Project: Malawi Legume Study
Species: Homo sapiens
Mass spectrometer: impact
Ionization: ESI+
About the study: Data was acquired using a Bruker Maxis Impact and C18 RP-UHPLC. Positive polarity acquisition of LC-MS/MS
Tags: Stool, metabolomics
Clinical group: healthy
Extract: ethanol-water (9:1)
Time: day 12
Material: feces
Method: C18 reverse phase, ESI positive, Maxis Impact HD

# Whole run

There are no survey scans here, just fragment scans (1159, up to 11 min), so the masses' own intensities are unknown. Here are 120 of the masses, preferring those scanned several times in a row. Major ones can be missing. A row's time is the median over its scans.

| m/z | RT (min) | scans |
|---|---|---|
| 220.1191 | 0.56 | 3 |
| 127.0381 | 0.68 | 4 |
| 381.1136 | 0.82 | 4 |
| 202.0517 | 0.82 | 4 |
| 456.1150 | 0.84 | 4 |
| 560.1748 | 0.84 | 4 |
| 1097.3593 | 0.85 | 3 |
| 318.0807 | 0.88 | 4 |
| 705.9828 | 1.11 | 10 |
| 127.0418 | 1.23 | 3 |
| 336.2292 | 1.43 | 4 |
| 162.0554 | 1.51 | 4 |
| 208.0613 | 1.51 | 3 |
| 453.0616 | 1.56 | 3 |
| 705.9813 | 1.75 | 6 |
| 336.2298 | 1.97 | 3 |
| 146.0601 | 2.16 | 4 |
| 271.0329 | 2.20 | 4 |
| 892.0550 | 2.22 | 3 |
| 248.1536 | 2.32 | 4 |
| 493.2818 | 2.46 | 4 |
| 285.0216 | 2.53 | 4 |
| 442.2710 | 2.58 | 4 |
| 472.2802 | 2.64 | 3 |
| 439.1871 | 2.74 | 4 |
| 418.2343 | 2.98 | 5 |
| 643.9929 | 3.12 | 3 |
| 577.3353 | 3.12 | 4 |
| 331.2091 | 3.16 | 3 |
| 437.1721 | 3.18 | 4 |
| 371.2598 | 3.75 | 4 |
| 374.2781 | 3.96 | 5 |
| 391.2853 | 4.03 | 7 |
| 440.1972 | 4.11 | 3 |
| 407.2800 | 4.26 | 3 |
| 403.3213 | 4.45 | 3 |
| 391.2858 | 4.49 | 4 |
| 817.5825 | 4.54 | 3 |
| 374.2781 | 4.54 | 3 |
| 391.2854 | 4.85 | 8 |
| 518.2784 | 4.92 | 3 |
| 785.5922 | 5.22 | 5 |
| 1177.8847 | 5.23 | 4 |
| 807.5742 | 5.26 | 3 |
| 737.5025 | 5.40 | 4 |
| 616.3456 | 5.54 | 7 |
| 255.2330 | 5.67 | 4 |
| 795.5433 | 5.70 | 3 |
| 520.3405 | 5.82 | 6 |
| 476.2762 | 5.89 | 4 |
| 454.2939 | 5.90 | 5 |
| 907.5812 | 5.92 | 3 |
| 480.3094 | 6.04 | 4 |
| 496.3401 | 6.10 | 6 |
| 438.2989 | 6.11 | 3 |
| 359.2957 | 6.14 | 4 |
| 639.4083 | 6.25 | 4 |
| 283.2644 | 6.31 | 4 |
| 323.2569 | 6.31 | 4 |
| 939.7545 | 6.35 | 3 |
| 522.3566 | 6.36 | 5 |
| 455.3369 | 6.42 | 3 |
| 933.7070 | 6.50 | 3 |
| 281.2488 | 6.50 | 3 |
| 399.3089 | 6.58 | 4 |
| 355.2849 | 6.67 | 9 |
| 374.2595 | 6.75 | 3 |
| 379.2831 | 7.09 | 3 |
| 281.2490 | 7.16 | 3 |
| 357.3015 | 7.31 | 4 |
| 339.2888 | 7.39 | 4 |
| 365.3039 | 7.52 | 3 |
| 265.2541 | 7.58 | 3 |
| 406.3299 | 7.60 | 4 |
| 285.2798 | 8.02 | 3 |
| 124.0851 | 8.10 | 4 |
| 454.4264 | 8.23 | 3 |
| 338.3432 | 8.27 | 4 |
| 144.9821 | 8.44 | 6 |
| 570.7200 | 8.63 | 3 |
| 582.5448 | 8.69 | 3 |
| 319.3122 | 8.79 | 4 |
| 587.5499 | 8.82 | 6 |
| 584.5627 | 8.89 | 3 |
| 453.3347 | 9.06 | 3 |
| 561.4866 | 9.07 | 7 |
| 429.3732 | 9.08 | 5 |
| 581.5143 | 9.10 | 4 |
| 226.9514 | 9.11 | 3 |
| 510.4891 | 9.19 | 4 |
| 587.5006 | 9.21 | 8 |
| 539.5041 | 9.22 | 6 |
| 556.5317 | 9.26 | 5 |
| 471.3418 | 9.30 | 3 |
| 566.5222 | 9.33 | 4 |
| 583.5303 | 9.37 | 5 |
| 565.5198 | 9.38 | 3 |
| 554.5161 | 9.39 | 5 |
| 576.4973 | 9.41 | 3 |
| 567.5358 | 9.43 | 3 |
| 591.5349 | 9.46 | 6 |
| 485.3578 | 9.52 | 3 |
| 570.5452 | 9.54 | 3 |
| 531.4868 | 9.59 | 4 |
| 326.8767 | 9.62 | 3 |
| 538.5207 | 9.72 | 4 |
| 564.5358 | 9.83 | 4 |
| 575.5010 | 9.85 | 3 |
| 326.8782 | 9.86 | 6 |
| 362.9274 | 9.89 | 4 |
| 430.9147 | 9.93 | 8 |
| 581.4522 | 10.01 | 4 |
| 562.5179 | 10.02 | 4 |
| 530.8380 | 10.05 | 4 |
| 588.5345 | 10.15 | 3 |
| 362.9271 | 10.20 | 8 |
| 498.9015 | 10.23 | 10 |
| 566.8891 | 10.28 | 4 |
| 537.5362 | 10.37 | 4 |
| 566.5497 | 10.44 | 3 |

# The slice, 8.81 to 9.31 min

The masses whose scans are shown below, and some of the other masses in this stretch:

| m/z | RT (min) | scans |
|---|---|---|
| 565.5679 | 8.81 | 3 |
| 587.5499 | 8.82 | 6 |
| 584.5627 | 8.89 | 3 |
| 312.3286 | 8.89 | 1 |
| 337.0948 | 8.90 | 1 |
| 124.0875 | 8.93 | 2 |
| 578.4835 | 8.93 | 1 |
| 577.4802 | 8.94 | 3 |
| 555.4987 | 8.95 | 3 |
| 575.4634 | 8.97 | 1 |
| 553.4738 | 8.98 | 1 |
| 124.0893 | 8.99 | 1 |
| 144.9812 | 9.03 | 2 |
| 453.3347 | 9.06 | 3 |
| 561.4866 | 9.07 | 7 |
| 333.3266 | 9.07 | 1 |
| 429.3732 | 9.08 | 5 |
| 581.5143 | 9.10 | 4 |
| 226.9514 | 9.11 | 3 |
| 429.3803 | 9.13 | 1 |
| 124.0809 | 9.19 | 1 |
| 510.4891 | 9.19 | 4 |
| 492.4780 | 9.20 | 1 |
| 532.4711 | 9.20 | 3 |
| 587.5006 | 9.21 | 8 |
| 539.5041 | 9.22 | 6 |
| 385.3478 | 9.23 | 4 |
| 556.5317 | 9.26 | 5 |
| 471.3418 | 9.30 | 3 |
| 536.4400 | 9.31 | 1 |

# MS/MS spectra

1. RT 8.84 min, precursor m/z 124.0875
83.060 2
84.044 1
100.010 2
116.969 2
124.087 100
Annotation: Best ion formula, uncertain: C6H10N3+.

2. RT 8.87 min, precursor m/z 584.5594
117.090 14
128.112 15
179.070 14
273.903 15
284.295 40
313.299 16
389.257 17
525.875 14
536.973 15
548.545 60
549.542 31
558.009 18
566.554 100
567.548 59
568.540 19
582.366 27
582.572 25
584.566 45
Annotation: Best ion formula, uncertain: C36H74NO4+.

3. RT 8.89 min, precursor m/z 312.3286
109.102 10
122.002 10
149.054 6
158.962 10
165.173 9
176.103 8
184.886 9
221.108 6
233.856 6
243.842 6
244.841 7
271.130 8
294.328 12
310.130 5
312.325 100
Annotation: Best ion formula, uncertain: C20H42NO+. A better scan would help confirm this.

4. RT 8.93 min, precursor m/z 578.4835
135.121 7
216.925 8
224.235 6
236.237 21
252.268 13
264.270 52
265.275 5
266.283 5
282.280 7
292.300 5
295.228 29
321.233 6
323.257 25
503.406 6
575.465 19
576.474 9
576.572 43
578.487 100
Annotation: Best ion formula, uncertain: C34H66NaO5+. The selected precursor is its M+1 isotope peak.

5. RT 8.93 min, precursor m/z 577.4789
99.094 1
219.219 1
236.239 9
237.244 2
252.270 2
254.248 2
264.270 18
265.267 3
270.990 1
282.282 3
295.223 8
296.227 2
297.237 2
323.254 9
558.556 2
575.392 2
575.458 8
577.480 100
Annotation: Best ion formula, uncertain: C34H66NaO5+. A better scan would help confirm this.

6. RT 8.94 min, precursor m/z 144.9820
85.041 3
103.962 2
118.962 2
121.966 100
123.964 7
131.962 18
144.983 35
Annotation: Reads as inorganic or metal-containing ion. Confidence 0.80.

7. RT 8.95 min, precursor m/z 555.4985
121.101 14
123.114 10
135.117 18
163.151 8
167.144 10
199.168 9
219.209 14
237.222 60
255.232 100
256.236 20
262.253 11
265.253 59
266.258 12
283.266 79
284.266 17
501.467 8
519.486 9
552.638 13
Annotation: [M+H]+ of C34H66O5; a weak lead is 11-(11-hydroxyhexadecanoyloxy)octadecanoic acid, CCCCCCCC(CCCCCCCCCC(=O)O)OC(=O)CCCCCCCCCC(O)CCCCC or something close to it. Confidence 0.52.
Peaks:
  m/z 121.101 C9H13+
  m/z 135.117 C10H15+
  m/z 167.144 C11H19O+
  m/z 199.168 C12H23O2+
  m/z 219.209 C16H27+
  m/z 237.222 C16H29O+
  m/z 255.232 C16H31O2+
  m/z 265.253 C18H33O+
  m/z 283.266 C18H35O2+
  m/z 501.467 C34H61O2+ (loss of 3 H2O)

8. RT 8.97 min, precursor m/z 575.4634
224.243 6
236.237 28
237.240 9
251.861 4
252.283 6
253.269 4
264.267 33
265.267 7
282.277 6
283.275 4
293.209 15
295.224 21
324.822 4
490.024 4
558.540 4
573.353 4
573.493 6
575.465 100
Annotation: Best ion formula, uncertain: C36H63O5+. A better scan would help confirm this.

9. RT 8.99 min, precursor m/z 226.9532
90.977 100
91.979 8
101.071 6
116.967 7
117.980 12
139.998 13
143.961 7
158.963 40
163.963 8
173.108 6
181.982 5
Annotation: Reads as salt cluster ion. Confidence 0.80.

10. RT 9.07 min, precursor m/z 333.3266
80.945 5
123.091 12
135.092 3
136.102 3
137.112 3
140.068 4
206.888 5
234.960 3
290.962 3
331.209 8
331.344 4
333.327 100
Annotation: Best ion formula, uncertain: C22H41N2+.

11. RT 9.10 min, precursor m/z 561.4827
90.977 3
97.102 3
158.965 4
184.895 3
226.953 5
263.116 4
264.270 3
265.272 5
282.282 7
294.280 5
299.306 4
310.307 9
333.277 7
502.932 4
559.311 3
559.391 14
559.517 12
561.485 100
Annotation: Best ion formula, uncertain: C34H66NaO4+. This ion alone may not settle the call.

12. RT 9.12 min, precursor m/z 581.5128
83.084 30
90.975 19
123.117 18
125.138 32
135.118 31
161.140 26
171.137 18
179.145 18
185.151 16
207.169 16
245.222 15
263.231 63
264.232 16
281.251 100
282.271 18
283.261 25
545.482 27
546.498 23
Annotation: Ion formula C36H69O5+; adduct and structure open. A better scan would help confirm this. Some main peaks are unassigned, so the spectrum may be mixed.

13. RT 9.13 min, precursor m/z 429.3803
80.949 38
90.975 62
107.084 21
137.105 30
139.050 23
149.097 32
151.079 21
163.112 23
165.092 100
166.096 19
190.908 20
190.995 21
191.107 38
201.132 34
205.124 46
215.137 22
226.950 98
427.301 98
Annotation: Not annotated.

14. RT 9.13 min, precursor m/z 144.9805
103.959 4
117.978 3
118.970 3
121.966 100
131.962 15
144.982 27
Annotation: Reads as inorganic or metal-containing ion. Confidence 0.80.

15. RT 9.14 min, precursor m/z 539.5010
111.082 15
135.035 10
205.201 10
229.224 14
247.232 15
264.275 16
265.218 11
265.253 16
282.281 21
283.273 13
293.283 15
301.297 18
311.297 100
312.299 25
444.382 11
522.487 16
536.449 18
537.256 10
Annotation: Best ion formula, uncertain: C34H67O4+. A better scan would help confirm this. Some main peaks are unassigned, so the spectrum may be mixed.

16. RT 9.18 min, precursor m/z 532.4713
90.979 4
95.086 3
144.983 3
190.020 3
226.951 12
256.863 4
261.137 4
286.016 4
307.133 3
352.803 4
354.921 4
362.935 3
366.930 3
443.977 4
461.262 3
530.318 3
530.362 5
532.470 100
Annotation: Ion formula C32H63NNaO3+; adduct and structure open. This ion alone may not settle the call.

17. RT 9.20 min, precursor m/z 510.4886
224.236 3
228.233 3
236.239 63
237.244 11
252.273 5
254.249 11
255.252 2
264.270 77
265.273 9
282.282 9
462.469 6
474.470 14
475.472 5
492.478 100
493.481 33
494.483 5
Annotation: Cer 32:1;O2, C32H63NO3, [M+H]+; ceramide by its class-specific fragments. Only the total of carbons and double bonds is known.
Peaks:
  m/z 236.239 C16H30N+
  m/z 254.249 C16H32NO+
  m/z 264.270 C18H34N+
  m/z 282.282 C18H36NO+
  m/z 462.469 C31H60NO+ (loss of CH4O2)
  m/z 474.470 C32H60NO+ (loss of 2 H2O)
  m/z 492.478 C32H62NO2+ (loss of H2O)

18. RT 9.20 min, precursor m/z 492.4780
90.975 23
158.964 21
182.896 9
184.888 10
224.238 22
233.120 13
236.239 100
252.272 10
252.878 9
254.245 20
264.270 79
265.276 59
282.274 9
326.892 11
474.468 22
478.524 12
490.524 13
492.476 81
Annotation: Comes out with scan 17, and the two masses fit one molecule, C32H63NO3, as [M+H]+ there and [M+H-H2O]+ here. So this ion is probably C32H62NO2+.
Peaks:
  m/z 224.238 C15H30N+
  m/z 236.239 C16H30N+
  m/z 254.245 C16H32NO+
  m/z 264.270 C18H34N+
  m/z 474.468 C32H60NO+ (loss of H2O)
  m/z 492.476 C32H62NO2+ precursor

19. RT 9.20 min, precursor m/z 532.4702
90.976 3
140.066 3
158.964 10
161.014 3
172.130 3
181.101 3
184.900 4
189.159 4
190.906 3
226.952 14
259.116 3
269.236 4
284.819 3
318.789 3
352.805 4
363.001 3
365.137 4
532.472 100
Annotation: Elutes with scan 17, and together they fit one molecule, C32H63NO3, as [M+H]+ there and [M+Na]+ here. So this ion is probably C32H63NNaO3+.

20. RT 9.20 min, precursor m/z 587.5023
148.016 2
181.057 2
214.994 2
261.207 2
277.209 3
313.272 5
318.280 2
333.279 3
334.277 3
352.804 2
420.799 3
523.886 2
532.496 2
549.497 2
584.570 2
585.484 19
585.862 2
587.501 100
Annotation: Best ion formula, uncertain: C36H68NaO4+. A better scan would help confirm this.

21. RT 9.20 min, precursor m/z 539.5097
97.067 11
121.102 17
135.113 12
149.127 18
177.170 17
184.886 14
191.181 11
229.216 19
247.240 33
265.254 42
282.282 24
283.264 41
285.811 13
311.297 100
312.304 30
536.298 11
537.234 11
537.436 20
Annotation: Best ion formula, uncertain: C34H67O4+. A better scan would help confirm this. Confidence 0.71.
Peaks:
  m/z 97.067 C6H9O+
  m/z 121.102 C9H13+
  m/z 191.181 C14H23+
  m/z 229.216 C14H29O2+
  m/z 247.240 C18H31+
  m/z 265.254 C18H33O+
  m/z 283.264 C18H35O2+
  m/z 311.297 C20H39O2+

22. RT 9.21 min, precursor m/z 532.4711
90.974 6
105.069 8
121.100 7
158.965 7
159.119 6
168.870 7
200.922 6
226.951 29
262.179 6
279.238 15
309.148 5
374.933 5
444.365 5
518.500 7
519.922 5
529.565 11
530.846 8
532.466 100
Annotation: Appears at about the same time as scan 17, and together they fit one molecule, C32H63NO3, as [M+H]+ there and [M+Na]+ here. The ion is then C32H63NNaO3+.

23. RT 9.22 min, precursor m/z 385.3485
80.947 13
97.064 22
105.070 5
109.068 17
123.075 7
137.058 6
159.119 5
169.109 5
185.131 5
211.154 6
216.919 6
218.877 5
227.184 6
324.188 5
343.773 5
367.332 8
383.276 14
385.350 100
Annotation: Ion formula C27H45O+; adduct and structure open. A better scan would help confirm this.

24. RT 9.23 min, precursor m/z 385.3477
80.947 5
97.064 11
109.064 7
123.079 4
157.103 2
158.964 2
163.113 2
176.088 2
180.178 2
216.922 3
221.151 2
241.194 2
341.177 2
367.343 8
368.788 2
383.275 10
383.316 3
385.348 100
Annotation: Best ion formula, uncertain: C27H45O+.

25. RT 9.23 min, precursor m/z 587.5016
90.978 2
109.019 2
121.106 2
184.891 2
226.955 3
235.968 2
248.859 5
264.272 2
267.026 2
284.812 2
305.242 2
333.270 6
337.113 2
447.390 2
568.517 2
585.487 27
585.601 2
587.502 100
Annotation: Best ion formula, uncertain: C36H68NaO4+. A better scan would help confirm this.

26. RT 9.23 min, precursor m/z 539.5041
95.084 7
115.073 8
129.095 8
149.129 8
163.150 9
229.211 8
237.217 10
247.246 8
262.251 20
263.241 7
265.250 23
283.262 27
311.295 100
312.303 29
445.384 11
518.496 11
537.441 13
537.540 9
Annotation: Best ion formula, uncertain: C34H67O4+. Confidence 0.80.
Peaks:
  m/z 95.084 C7H11+
  m/z 163.150 C12H19+
  m/z 265.250 C18H33O+
  m/z 283.262 C18H35O2+
  m/z 311.295 C20H39O2+

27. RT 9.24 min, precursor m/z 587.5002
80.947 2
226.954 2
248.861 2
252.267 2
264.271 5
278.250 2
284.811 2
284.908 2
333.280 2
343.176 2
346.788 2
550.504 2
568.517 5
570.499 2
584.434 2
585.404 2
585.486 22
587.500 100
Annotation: Best ion formula, uncertain: C36H68NaO4+. A better scan would help confirm this.

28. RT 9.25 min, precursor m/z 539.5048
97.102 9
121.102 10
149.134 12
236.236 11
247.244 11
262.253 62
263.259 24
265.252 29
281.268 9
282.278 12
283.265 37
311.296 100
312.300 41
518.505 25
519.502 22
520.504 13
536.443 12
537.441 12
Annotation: Best ion formula, uncertain: C34H67O4+. Confidence 0.73.
Peaks:
  m/z 97.102 C7H13+
  m/z 121.102 C9H13+
  m/z 149.134 C11H17+
  m/z 247.244 C18H31+
  m/z 265.252 C18H33O+
  m/z 283.265 C18H35O2+
  m/z 311.296 C20H39O2+

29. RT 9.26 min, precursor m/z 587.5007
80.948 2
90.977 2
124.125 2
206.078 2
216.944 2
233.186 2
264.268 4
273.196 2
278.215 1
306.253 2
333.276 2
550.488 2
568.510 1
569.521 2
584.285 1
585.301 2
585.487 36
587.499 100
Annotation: Best ion formula, uncertain: C36H68NaO4+. A better scan would help confirm this.

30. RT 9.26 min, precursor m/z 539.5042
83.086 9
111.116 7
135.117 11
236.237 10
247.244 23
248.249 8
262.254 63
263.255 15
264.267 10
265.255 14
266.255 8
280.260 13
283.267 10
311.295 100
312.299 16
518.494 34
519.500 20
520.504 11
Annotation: Best ion formula, uncertain: C34H67O4+.

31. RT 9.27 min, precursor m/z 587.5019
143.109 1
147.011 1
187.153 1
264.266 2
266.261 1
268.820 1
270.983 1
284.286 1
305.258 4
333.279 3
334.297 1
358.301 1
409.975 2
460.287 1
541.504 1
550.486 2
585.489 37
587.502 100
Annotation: Best ion formula, uncertain: C36H68NaO4+. A better scan would help confirm this.

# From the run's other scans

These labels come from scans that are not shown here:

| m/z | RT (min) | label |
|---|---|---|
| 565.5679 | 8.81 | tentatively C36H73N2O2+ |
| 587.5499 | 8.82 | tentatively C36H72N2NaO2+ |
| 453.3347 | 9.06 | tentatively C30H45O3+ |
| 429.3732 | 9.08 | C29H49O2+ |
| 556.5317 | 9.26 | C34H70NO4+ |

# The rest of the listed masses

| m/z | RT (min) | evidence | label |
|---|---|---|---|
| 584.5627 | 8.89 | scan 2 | tentatively C36H74NO4+ |
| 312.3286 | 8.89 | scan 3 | tentatively C20H42NO+ |
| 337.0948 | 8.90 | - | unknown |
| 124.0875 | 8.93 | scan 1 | tentatively C6H10N3+ |
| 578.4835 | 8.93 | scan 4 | perhaps an isotope peak of C34H66NaO5+ |
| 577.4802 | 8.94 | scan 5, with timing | probably [M+Na]+ of the molecule that gives 555.4987 (C34H66O5) |
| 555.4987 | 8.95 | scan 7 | tentatively 11-(11-hydroxyhexadecanoyloxy)octadecanoic acid or an isomer, C34H66O5 [M+H]+ |
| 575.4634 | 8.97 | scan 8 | tentatively C36H63O5+ |
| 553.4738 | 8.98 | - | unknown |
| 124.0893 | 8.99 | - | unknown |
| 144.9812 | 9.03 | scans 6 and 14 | probably an inorganic or metal-containing ion |
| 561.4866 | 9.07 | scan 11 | tentatively C34H66NaO4+ |
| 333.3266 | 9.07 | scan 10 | tentatively C22H41N2+ |
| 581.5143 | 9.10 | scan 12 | probably C36H69O5+ (the spectrum may be mixed) |
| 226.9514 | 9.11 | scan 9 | probably a salt cluster ion |
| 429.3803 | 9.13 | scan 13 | unknown |
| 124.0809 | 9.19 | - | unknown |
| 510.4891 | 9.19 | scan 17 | Cer 32:1;O2, C32H63NO3 [M+H]+ |
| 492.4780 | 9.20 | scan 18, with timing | probably [M+H-H2O]+ of the molecule that gives 510.4891 (Cer 32:1;O2) |
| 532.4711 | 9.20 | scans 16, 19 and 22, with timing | probably [M+Na]+ of the molecule that gives 510.4891 (Cer 32:1;O2) |
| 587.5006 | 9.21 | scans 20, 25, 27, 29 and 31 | tentatively C36H68NaO4+ |
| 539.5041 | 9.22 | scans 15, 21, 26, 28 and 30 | tentatively C34H67O4+ (the spectrum may be mixed) |
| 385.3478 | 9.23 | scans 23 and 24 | probably C27H45O+ |
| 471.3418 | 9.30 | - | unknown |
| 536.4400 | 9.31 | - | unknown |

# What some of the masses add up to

- At 8.95 min, 2 masses probably come from one molecule, tentatively 11-(11-hydroxyhexadecanoyloxy)octadecanoic acid or an isomer (C34H66O5): 555.4987 [M+H]+ and 577.4802 [M+Na]+.
- At 9.19 min, 3 masses probably come from one molecule, Cer 32:1;O2 (C32H63NO3): 510.4891 [M+H]+, 532.4711 [M+Na]+ and 492.4780 [M+H-H2O]+.